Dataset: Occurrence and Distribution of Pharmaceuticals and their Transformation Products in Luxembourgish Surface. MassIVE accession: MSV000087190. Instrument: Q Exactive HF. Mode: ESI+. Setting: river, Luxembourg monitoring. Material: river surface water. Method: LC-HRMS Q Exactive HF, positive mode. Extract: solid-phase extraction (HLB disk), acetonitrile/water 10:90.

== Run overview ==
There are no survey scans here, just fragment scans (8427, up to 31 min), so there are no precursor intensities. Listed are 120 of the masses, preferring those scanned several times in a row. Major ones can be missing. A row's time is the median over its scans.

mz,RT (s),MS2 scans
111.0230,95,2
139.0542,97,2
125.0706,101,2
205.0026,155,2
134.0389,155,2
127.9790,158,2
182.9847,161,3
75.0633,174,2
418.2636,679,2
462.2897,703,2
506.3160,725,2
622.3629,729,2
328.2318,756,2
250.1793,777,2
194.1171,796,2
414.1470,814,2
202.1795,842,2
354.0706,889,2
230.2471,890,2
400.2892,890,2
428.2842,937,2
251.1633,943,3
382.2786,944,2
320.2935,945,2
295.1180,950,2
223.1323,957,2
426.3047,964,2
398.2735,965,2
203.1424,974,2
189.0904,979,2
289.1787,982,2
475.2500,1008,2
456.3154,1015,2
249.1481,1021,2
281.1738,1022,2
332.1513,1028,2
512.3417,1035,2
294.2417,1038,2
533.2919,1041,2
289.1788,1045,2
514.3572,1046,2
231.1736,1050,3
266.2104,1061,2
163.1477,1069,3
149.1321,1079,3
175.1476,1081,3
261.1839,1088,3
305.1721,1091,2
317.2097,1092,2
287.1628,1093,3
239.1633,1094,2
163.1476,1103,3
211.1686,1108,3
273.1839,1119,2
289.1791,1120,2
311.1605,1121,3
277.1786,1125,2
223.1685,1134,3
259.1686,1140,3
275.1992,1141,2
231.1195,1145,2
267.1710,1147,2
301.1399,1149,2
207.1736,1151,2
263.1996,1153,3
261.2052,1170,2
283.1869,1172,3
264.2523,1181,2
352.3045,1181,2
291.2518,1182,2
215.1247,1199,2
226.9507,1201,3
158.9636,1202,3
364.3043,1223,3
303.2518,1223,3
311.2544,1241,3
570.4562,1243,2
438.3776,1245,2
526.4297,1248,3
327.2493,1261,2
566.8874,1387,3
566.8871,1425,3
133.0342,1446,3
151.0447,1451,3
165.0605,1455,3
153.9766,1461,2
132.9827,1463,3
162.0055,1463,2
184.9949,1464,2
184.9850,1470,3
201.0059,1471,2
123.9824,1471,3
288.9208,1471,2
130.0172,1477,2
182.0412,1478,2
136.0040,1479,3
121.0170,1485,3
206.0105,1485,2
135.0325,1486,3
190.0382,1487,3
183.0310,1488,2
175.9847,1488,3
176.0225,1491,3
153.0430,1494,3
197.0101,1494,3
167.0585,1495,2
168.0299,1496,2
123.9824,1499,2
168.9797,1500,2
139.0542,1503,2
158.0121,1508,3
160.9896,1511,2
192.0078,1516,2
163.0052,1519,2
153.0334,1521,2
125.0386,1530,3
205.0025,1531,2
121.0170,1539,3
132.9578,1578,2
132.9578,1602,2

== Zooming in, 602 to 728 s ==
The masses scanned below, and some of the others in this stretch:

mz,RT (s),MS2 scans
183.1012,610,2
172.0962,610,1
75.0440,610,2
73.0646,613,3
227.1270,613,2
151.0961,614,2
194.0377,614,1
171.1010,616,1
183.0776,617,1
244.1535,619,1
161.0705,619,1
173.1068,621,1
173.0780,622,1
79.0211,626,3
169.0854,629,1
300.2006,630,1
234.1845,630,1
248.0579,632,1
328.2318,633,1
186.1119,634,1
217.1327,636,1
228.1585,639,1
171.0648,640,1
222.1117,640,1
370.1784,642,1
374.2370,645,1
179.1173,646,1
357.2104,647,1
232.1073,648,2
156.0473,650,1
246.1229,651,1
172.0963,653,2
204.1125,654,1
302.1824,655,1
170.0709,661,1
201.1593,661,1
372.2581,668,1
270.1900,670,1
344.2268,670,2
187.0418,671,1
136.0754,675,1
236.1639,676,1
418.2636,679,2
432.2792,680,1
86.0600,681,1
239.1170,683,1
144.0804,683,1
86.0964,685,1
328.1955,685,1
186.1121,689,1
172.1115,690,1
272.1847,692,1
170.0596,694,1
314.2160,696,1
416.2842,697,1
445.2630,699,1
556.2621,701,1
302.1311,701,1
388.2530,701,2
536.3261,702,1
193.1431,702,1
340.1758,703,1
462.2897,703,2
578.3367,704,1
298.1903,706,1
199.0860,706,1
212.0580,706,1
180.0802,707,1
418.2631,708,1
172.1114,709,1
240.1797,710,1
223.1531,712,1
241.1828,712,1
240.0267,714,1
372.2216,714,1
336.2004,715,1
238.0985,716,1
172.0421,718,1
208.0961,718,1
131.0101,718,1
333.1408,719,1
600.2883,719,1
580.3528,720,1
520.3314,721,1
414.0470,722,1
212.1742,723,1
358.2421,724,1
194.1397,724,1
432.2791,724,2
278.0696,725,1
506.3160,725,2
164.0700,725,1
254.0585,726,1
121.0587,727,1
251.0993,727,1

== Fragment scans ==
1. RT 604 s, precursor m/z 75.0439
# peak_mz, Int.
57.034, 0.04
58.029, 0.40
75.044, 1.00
Likely formula C3H6O2 ([M+H]+, ion C3H7O2+).

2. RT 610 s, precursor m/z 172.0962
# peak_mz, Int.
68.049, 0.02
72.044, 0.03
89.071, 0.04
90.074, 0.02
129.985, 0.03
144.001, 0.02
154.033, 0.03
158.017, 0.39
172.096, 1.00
Tentative composition C8H14NO3+. Another ion of the same compound would help confirm this.

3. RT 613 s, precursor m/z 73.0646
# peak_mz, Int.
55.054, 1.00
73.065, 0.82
Likely formula C4H8O ([M+H]+, ion C4H9O+). Likely class: Organooxygen compounds.
Peak formulas, by exact mass: 55.054 C4H7+ loss of H2O; 73.065 C4H9O+ (precursor)
Candidates for C4H8O [M+H]+, with the chance of each: Butanone, CCC(C)=O (0.47); 2-methylpropanal, CC(C)C=O (0.11); not listed (0.42)

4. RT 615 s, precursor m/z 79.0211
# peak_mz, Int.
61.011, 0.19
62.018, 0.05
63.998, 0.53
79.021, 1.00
C2H6OS, seen as [M+H]+; assigned to Dimethyl sulfoxide, C[S+](C)[O-].
Peak formulas, by exact mass: 61.011 C2H5S+ loss of H2O; 79.021 C2H7OS+ (precursor)
Candidates for C2H6OS [M+H]+, with the chance of each: Dimethyl sulfoxide, C[S+](C)[O-] (0.90); not listed (0.10)

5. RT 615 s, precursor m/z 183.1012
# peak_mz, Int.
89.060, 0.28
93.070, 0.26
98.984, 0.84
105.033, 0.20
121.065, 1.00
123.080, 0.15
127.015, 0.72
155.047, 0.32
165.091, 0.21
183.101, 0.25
Likely formula C10H14O3 ([M+H]+, ion C10H15O3+).
Peak formulas, by exact mass: 89.060 C4H9O2+ loss of C6H6O; 93.070 C7H9+ loss of C3H6O3; 105.033 C7H5O+; 121.065 C8H9O+ loss of C2H6O2; 123.080 C8H11O+ loss of C2H4O2; 165.091 C10H13O2+ loss of H2O; 183.101 C10H15O3+ (precursor)
Candidates for C10H14O3 [M+H]+, with the chance of each: 2-(2-phenoxyethoxy)ethanol, OCCOCCOc1ccccc1 (0.23); not listed (0.77)

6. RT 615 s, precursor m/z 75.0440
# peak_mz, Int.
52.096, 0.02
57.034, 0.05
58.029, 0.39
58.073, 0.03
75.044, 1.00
Likely formula C3H6O2 ([M+H]+, ion C3H7O2+).

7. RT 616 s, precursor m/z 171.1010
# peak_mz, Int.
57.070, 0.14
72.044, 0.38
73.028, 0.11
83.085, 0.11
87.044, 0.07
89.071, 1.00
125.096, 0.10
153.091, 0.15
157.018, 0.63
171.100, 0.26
The ion is C9H15O3+. Another ion of the same compound would help confirm this.

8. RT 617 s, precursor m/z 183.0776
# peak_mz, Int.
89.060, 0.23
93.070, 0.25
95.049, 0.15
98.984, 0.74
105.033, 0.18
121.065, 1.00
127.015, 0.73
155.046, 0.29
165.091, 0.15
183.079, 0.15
The ion is C6H16O4P+.

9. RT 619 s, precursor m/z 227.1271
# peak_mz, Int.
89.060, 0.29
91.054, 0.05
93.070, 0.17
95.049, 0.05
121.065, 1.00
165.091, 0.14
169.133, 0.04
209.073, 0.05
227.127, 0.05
Likely formula C12H18O4 ([M+H]+, ion C12H19O4+).
Peak formulas, by exact mass: 89.060 C4H9O2+; 91.054 C7H7+; 93.070 C7H9+; 95.049 C6H7O+; 121.065 C8H9O+; 165.091 C10H13O2+ loss of C2H6O2; 227.127 C12H19O4+ (precursor)
Candidates for C12H18O4 [M+H]+, with the chance of each: 2-[2-(2-phenoxyethoxy)ethoxy]ethanol, OCCOCCOCCOc1ccccc1 (0.43); not listed (0.57)

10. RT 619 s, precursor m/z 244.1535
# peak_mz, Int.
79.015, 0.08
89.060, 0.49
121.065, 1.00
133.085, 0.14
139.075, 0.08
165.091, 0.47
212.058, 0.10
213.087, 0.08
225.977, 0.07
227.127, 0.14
Tentatively 2-[2-(2-phenoxyethoxy)ethoxy]ethanol, OCCOCCOCCOc1ccccc1 (C12H18O4, [M+NH4]+). Likely class: Phenol ethers.
Peak formulas, by exact mass: 89.060 C4H9O2+; 121.065 C8H9O+; 133.085 C6H13O3+; 139.075 C8H11O2+; 165.091 C10H13O2+; 227.127 C12H19O4+ loss of NH3
Candidates for C12H18O4 [M+NH4]+, with the chance of each: 2-[2-(2-phenoxyethoxy)ethoxy]ethanol, OCCOCCOCCOc1ccccc1 (0.63); not listed (0.37)

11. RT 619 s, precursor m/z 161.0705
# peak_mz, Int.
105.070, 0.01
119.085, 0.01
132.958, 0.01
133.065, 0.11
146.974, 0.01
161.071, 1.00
Likely formula C9H8N2O ([M+H]+, ion C9H9N2O+).

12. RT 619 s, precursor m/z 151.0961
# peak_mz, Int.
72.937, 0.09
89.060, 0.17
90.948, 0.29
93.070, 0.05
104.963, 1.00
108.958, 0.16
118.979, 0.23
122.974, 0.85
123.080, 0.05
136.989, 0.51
Likely formula C6H14O4 ([M+H]+, ion C6H15O4+). Some main peaks are unassigned, so the spectrum may be mixed.

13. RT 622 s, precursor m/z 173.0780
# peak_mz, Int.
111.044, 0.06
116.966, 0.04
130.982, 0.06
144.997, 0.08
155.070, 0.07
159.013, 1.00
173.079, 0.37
Tentative composition C6H14NaO4+. Another ion of the same compound would help confirm this. Some main peaks are unassigned, so the spectrum may be mixed.

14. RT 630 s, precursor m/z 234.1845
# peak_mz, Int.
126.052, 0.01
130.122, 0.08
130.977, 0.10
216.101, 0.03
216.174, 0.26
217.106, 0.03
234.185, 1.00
Likely formula C15H23NO ([M+H]+, ion C15H24NO+).
Peak formulas, by exact mass: 130.122 C7H16NO+; 216.174 C15H22N+ loss of H2O; 234.185 C15H24NO+ (precursor)
Candidates for C15H23NO [M+H]+, with the chance of each: CCC=CCCCNCC(O)c1ccccc1 (0.15); not listed (0.85)

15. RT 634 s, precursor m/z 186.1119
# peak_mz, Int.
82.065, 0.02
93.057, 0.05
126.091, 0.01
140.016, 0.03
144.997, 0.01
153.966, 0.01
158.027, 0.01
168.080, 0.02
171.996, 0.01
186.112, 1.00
Likely formula C9H15NO3 ([M+H]+, ion C9H16NO3+).

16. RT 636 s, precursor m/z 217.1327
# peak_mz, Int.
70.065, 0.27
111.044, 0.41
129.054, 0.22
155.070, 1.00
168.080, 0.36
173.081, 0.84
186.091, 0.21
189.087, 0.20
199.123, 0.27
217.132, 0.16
Losses from the precursor: H2O to 199.123, CH5N to 186.091. Small ions: 70.065 C4H8N+. Commonly read as 70.065 (proline immonium), though other structures fit.

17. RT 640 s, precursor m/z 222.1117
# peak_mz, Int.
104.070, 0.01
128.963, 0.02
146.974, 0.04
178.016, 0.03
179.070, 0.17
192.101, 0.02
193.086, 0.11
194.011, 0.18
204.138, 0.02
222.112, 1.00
The ion is C12H16NO3+. Likely class: Tetrahydroisoquinolines.
Peak formulas, by exact mass: 104.070 C4H10NO2+; 179.070 C10H11O3+ loss of C2H5N; 192.101 C11H14NO2+ loss of CH2O; 193.086 C11H13O3+ loss of CH3N; 222.112 C12H16NO3+ (precursor)

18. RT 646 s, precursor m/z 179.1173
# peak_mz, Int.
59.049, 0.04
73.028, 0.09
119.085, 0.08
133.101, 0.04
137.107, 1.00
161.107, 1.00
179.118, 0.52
The ion is C10H15N2O+. Likely class: Benzene and substituted derivatives.
Peak formulas, by exact mass: 59.049 C3H7O+; 119.085 C9H11+ loss of CH4N2O; 137.107 C8H13N2+ loss of C2H2O; 161.107 C10H13N2+ loss of H2O; 179.118 C10H15N2O+ (precursor)

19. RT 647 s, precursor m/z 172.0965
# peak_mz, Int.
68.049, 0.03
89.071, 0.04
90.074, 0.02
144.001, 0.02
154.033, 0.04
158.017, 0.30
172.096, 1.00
The ion is C8H14NO3+. May be an in-source fragment.

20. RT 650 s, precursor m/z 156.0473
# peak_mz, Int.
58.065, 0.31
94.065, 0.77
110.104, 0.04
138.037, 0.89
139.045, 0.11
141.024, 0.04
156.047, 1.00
Likely formula C7H9NOS ([M+H]+, ion C7H10NOS+).
Peak formulas, by exact mass: 58.065 C3H8N+ loss of C4H2OS; 94.065 C6H8N+ loss of CH2OS; 138.037 C7H8NS+ loss of H2O; 139.045 C7H9NS+•; 156.047 C7H10NOS+ (precursor)
Candidates for C7H9NOS [M+H]+, with the chance of each: N-(2-methylsulfanylphenyl)hydroxylamine, CSc1ccccc1NO (0.34); 2-methylsulfinylaniline, CS(=O)c1ccccc1N (0.04); not listed (0.62)

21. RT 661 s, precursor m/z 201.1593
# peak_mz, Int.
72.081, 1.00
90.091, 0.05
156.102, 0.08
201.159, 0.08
The ion is C10H21N2O2+.
Peak formulas, by exact mass: 72.081 C4H10N+; 90.091 C4H12NO+; 156.102 C8H14NO2+ loss of C2H7N; 201.159 C10H21N2O2+ (precursor)

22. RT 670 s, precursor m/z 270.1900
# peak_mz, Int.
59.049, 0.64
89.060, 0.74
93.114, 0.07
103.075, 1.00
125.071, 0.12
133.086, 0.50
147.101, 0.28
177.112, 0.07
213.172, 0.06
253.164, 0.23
C11H24O6, seen as [M+NH4]+; assigned to 2,5,8,11,14-Pentaoxahexadecan-16-ol, COCCOCCOCCOCCOCCO. Likely class: Organooxygen compounds.
Peak formulas, by exact mass: 59.049 C3H7O+; 89.060 C4H9O2+; 103.075 C5H11O2+ (piece *CCOCCOC); 133.086 C6H13O3+; 147.101 C7H15O3+ (piece *CCOCCOCCOC); 177.112 C8H17O4+; 253.164 C11H25O6+ loss of NH3
Candidates for C11H24O6 [M+NH4]+, with the chance of each: 2,5,8,11,14-Pentaoxahexadecan-16-ol, COCCOCCOCCOCCOCCO (0.91); not listed (0.09)

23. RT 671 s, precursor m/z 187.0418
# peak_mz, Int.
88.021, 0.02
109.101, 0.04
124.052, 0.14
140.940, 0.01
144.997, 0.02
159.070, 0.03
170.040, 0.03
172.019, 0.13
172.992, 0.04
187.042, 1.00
Likely formula C8H10O3S ([M+H]+, ion C8H11O3S+).
Peak formulas, by exact mass: 124.052 C7H8O2+•; 170.040 C8H10O2S+•; 172.019 C7H8O3S+•; 187.042 C8H11O3S+ (precursor)
Candidates for C8H10O3S [M+H]+, with the chance of each: COc1cc([S+](C)[O-])ccc1O (in silico) (0.11); not listed (0.89)

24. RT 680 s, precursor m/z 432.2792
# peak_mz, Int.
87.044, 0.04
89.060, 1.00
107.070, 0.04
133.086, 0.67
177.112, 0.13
Nonaethylene glycol, OCCOCCOCCOCCOCCOCCOCCOCCOCCO or a close isomer (C18H38O10, [M+NH4]+). Likely class: Organooxygen compounds.
Peak formulas, by exact mass: 87.044 C4H7O2+; 89.060 C4H9O2+; 107.070 C4H11O3+; 133.086 C6H13O3+; 177.112 C8H17O4+
Candidates for C18H38O10 [M+NH4]+, with the chance of each: Nonaethylene glycol, OCCOCCOCCOCCOCCOCCOCCOCCOCCO (0.44); not listed (0.56)

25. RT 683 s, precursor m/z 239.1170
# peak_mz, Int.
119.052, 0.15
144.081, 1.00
Likely formula C15H14N2O ([M+H]+, ion C15H15N2O+).
Peak formulas, by exact mass: 144.081 C10H10N+ loss of C5H5NO

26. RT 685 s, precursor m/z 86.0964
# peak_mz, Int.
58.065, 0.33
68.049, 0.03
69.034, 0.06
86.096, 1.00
The ion is C5H12N+. May be an in-source fragment.
Peak formulas, by exact mass: 58.065 C3H8N+ loss of C2H4; 86.096 C5H12N+ (precursor)

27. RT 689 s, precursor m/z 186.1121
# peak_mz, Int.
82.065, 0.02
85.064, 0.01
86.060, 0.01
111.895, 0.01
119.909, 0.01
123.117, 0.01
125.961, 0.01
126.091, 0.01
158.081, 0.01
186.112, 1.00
Likely formula C9H15NO3 ([M+H]+, ion C9H16NO3+).

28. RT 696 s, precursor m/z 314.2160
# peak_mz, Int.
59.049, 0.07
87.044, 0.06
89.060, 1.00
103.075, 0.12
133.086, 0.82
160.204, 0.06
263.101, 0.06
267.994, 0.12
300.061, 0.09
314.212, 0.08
Likely formula C13H28O7 ([M+NH4]+, ion C13H32NO7+). Likely class: Organooxygen compounds.
Peak formulas, by exact mass: 59.049 C3H7O+; 87.044 C4H7O2+; 89.060 C4H9O2+; 103.075 C5H11O2+; 133.086 C6H13O3+
Candidates for C13H28O7 [M+NH4]+, with the chance of each: hexaethylene glycol monomethyl ether, COCCOCCOCCOCCOCCOCCO (0.50); OCCCOCCOCCOCCOCCOCCO (0.05); not listed (0.45)

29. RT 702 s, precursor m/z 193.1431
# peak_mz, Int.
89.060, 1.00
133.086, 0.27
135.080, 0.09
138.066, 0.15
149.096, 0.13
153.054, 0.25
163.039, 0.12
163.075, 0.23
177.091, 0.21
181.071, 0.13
Likely formula C9H20O4 ([M+H]+, ion C9H21O4+).
Peak formulas, by exact mass: 89.060 C4H9O2+; 133.086 C6H13O3+ loss of C3H8O

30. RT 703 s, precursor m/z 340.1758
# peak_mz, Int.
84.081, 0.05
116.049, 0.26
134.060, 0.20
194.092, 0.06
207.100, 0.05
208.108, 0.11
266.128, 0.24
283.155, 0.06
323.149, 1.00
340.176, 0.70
Putatively Alogliptin (C18H21N5O2, [M+H]+): Cn1c(=O)cc(N2CCCC(N)C2)n(Cc2ccccc2C#N)c1=O. Belongs to Benzenoids / Benzene and substituted derivatives.
Peak formulas, by exact mass: 84.081 C5H10N+ tetrahydropyridinium (piperidine type); 116.049 C8H6N+ (piece *Cc1ccccc1C#N); 134.060 C8H8NO+; 194.092 C9H12N3O2+; 208.108 C10H14N3O2+; 266.128 C16H16N3O+ loss of C2H6N2O; 283.155 C16H19N4O+ loss of C2H3NO; 323.149 C18H19N4O2+ loss of NH3; 340.176 C18H22N5O2+ (precursor)

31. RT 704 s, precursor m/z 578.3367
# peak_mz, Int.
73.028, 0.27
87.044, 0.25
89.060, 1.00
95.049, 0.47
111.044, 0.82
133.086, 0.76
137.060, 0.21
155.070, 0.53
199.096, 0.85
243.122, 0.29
Likely formula C24H48O14 ([M+NH4]+, ion C24H52NO14+). Likely class: Organooxygen compounds.
Peak formulas, by exact mass: 73.028 C3H5O2+; 87.044 C4H7O2+; 89.060 C4H9O2+; 95.049 C6H7O+; 111.044 C6H7O2+; 133.086 C6H13O3+; 137.060 C8H9O2+; 155.070 C8H11O3+; 199.096 C10H15O4+; 243.122 C12H19O5+

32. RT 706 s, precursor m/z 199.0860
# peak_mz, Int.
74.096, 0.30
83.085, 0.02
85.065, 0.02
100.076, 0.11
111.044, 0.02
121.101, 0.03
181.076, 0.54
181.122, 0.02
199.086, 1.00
Likely formula C12H10N2O ([M+H]+, ion C12H11N2O+).
Peak formulas, by exact mass: 181.076 C12H9N2+ loss of H2O; 199.086 C12H11N2O+ (precursor)
Candidates for C12H10N2O [M+H]+, with the chance of each: OCc1nccc2c1[nH]c1ccccc12 (0.18); 9H-pyrido[3,4-b]indol-3-ylmethanol, OCc1cc2c(cn1)[nH]c1ccccc12 (0.09); not listed (0.73)

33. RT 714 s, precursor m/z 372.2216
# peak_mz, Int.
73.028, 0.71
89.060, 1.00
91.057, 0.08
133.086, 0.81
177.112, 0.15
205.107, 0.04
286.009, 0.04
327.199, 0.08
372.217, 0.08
Likely formula C15H30O9 ([M+NH4]+, ion C15H34NO9+). Likely class: Carboxylic acids and derivatives.
Peak formulas, by exact mass: 73.028 C3H5O2+; 89.060 C4H9O2+; 133.086 C6H13O3+; 177.112 C8H17O4+; 327.199 C14H31O8+ loss of CH3NO
Candidates for C15H30O9 [M+NH4]+, with the chance of each: O=COCCOCCOCCOCCOCCOCCOCCO (in silico) (0.22); O=C(O)CCOCCOCCOCCOCCOCCOCCO (0.05); not listed (0.73)

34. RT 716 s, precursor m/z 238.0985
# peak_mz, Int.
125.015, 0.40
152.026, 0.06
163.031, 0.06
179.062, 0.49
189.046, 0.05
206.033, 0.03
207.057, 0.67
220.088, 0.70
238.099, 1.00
C13H16ClNO, seen as [M+H]+; assigned to Ketamine, CNC1(c2ccccc2Cl)CCCCC1=O. Likely class: Benzene and substituted derivatives.
Peak formulas, by exact mass: 125.015 C7H6Cl+ chlorobenzyl; 152.026 C8H7ClN+ loss of C5H10O; 163.031 C10H8Cl+ loss of C3H9NO; 179.062 C11H12Cl+ loss of C2H5NO; 189.046 C12H10Cl+; 207.057 C12H12ClO+ loss of CH5N; 220.088 C13H15ClN+ loss of H2O; 238.099 C13H17ClNO+ (precursor)
Candidates for C13H16ClNO [M+H]+, with the chance of each: Ketamine, CNC1(c2ccccc2Cl)CCCCC1=O (0.93); not listed (0.07)

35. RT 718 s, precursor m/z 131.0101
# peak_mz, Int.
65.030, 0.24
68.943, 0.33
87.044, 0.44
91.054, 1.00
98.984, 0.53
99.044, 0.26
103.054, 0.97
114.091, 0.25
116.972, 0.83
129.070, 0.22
Losses from the precursor: CH4O to 98.984.

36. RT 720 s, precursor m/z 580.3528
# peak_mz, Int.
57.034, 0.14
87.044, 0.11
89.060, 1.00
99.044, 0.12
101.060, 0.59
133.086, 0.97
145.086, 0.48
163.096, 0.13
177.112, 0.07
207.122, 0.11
Likely formula C24H50O14 ([M+NH4]+, ion C24H54NO14+).
Peak formulas, by exact mass: 57.034 C3H5O+; 87.044 C4H7O2+; 89.060 C4H9O2+; 99.044 C5H7O2+; 101.060 C5H9O2+; 133.086 C6H13O3+; 145.086 C7H13O3+; 163.096 C7H15O4+; 177.112 C8H17O4+; 207.122 C9H19O5+
Candidates for C24H50O14 [M+NH4]+, with the chance of each: OCCOCCOCCOCCOCC(O)COCCOCC(O)COCCOCCOCCOCCO (in silico) (0.12); not listed (0.88)

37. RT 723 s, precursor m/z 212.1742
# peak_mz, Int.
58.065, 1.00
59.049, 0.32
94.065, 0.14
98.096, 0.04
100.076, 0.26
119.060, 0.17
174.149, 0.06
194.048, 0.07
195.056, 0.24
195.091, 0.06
Small ions: 94.065 C6H8N+, 59.049 C3H7O+, 58.065 C3H8N+.

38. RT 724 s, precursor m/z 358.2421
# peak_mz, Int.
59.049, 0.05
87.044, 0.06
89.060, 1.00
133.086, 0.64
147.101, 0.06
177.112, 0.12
Likely formula C15H32O8 ([M+NH4]+, ion C15H36NO8+). Likely class: Organooxygen compounds.
Peak formulas, by exact mass: 59.049 C3H7O+; 87.044 C4H7O2+; 89.060 C4H9O2+; 133.086 C6H13O3+; 147.101 C7H15O3+; 177.112 C8H17O4+

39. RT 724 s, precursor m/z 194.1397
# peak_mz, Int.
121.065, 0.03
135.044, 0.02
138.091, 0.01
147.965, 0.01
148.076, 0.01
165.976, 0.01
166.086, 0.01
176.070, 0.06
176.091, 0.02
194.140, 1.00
Unassigned.

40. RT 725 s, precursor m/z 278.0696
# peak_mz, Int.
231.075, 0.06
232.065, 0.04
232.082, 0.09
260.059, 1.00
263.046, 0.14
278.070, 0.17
Tentative composition C11H12N5O2S+.
Peak formulas, by exact mass: 232.065 C10H10N5S+ loss of CH2O2; 232.082 C10H10N5O2+ loss of CH2S; 260.059 C11H10N5OS+ loss of H2O; 263.046 C10H9N5O2S+•; 278.070 C11H12N5O2S+ (precursor)

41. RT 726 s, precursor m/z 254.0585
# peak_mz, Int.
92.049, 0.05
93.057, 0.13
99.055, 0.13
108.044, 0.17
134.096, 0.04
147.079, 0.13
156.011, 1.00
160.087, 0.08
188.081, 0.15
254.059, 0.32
Likely formula C10H11N3O3S ([M+H]+, ion C10H12N3O3S+). Likely class: Benzene and substituted derivatives.
Peak formulas, by exact mass: 92.049 C6H6N+; 93.057 C6H7N+•; 99.055 C4H7N2O+; 108.044 C6H6NO+; 134.096 C9H12N+; 147.079 C8H9N3+•; 156.011 C6H6NO2S+ loss of C4H6N2O; 160.087 C9H10N3+ loss of CH2O3S; 188.081 C10H10N3O+ loss of H2O2S; 254.059 C10H12N3O3S+ (precursor)

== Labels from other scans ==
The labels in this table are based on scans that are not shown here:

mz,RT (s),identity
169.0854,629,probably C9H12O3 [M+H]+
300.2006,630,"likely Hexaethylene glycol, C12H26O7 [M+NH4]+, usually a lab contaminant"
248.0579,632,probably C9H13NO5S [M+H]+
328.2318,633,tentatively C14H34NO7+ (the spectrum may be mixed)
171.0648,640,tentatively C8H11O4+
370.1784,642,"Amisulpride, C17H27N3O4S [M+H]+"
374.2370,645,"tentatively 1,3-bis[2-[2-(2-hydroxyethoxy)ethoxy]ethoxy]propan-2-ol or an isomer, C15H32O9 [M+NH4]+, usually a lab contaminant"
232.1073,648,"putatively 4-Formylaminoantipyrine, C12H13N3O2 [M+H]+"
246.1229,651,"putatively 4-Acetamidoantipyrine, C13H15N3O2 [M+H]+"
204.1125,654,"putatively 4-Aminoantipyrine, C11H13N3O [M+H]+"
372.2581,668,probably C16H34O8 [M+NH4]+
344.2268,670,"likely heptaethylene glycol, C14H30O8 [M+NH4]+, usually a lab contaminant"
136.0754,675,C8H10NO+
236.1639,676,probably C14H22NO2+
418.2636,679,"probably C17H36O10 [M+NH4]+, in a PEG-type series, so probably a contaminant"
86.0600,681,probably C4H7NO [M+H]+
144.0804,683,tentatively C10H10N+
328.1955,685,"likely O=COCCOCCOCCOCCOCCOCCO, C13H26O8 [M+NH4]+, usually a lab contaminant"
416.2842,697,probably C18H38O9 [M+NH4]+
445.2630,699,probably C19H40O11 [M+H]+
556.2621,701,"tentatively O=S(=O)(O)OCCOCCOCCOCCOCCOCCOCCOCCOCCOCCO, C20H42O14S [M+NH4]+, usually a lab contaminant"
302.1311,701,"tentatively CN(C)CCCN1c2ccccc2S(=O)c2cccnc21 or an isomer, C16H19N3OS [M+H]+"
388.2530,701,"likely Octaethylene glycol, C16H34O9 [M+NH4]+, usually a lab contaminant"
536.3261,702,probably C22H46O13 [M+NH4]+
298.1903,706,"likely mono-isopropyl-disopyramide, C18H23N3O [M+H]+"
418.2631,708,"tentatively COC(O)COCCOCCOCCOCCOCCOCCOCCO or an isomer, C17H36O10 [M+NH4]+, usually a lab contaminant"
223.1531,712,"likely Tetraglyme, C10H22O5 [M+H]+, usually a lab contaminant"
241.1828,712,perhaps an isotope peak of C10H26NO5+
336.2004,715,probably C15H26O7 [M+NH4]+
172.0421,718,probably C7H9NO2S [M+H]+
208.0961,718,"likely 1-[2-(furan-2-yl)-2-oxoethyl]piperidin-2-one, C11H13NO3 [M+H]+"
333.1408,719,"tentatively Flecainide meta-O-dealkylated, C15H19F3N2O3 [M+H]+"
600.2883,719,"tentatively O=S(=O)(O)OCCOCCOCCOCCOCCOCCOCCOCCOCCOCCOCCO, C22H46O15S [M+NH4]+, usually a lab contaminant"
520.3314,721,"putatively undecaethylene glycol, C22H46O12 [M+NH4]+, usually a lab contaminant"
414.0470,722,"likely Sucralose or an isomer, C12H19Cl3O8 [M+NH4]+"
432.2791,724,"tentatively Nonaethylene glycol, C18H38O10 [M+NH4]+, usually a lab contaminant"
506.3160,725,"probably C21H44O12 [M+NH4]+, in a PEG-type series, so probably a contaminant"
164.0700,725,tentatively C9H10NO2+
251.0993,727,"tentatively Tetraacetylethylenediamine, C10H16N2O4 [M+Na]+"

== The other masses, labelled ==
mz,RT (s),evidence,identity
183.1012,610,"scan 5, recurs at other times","probably C10H14O3 [M+H]+ (perhaps background, or a peak's tail)"
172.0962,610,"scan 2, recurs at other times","tentatively C8H14NO3+ (perhaps background, or a peak's tail)"
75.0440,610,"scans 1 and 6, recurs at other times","probably C3H6O2 [M+H]+ (perhaps background, or a peak's tail)"
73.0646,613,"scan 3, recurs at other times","probably C4H8O [M+H]+ (perhaps background, or a peak's tail)"
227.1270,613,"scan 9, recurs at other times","probably C12H18O4 [M+H]+ (perhaps background, or a peak's tail)"
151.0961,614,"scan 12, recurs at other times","probably C6H14O4 [M+H]+ (the spectrum may be mixed) (perhaps background, or a peak's tail)"
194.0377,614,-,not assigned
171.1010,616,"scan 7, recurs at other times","probably C9H15O3+ (perhaps background, or a peak's tail)"
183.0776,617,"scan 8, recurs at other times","probably C6H16O4P+ (perhaps background, or a peak's tail)"
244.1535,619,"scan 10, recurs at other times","tentatively 2-[2-(2-phenoxyethoxy)ethoxy]ethanol, C12H18O4 [M+NH4]+, usually a lab contaminant (perhaps background, or a peak's tail)"
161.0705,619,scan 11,probably C9H8N2O [M+H]+
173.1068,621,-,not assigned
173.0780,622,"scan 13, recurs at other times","tentatively C6H14NaO4+ (the spectrum may be mixed) (perhaps background, or a peak's tail)"
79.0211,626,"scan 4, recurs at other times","Dimethyl sulfoxide, C2H6OS [M+H]+, usually a lab contaminant (perhaps background, or a peak's tail)"
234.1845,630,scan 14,probably C15H23NO [M+H]+
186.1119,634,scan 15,probably C9H15NO3 [M+H]+
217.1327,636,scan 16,not assigned
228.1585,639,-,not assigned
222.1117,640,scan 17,C12H16NO3+
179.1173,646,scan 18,C10H15N2O+
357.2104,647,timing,"probably [M+H]+ of the molecule that gives 374.2370 (C15H32O9), usually a lab contaminant"
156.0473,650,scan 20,probably C7H9NOS [M+H]+
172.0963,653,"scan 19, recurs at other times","probably C8H14NO3+ (perhaps background, or a peak's tail)"
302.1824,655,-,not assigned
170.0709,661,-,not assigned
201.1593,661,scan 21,C10H21N2O2+
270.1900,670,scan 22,"2,5,8,11,14-Pentaoxahexadecan-16-ol, C11H24O6 [M+NH4]+, usually a lab contaminant"
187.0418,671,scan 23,probably C8H10O3S [M+H]+
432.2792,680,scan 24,"Nonaethylene glycol or an isomer, C18H38O10 [M+NH4]+, usually a lab contaminant"
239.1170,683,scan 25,probably C15H14N2O [M+H]+
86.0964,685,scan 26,C5H12N+
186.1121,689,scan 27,probably C9H15NO3 [M+H]+
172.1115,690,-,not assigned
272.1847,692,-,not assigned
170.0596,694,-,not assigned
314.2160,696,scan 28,probably C13H28O7 [M+NH4]+
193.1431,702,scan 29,probably C9H20O4 [M+H]+
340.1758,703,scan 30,"putatively Alogliptin, C18H21N5O2 [M+H]+"
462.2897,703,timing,probably [M+NH4]+ of the molecule that gives 445.2630 (C19H40O11)
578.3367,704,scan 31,probably C24H48O14 [M+NH4]+
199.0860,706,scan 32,probably C12H10N2O [M+H]+
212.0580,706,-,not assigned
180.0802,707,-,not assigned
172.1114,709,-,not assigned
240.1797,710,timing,"probably [M+NH4]+ of the molecule that gives 223.1531 (likely Tetraglyme), usually a lab contaminant"
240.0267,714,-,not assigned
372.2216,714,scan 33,"probably C15H30O9 [M+NH4]+, in a PEG-type series, so probably a contaminant"
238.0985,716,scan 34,"Ketamine, C13H16ClNO [M+H]+"
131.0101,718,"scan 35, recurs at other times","not assigned (perhaps background, or a peak's tail)"
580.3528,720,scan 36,probably C24H50O14 [M+NH4]+
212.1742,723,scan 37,not assigned
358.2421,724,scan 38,probably C15H32O8 [M+NH4]+
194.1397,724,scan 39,not assigned
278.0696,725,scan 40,tentatively C11H12N5O2S+
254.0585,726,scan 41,probably C10H11N3O3S [M+H]+
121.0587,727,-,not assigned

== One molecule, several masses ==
- At 645 s, 2 masses probably come from one molecule, tentatively 1,3-bis[2-[2-(2-hydroxyethoxy)ethoxy]ethoxy]propan-2-ol or an isomer (C15H32O9), usually a lab contaminant: 374.2370 [M+NH4]+ and 357.2104 [M+H]+.
- At 699 s, 2 masses probably come from one molecule, C19H40O11: 445.2630 [M+H]+ and 462.2897 [M+NH4]+.
- At 712 s, 2 masses probably come from one molecule, likely Tetraglyme (C10H22O5), usually a lab contaminant: 223.1531 [M+H]+ and 240.1797 [M+NH4]+.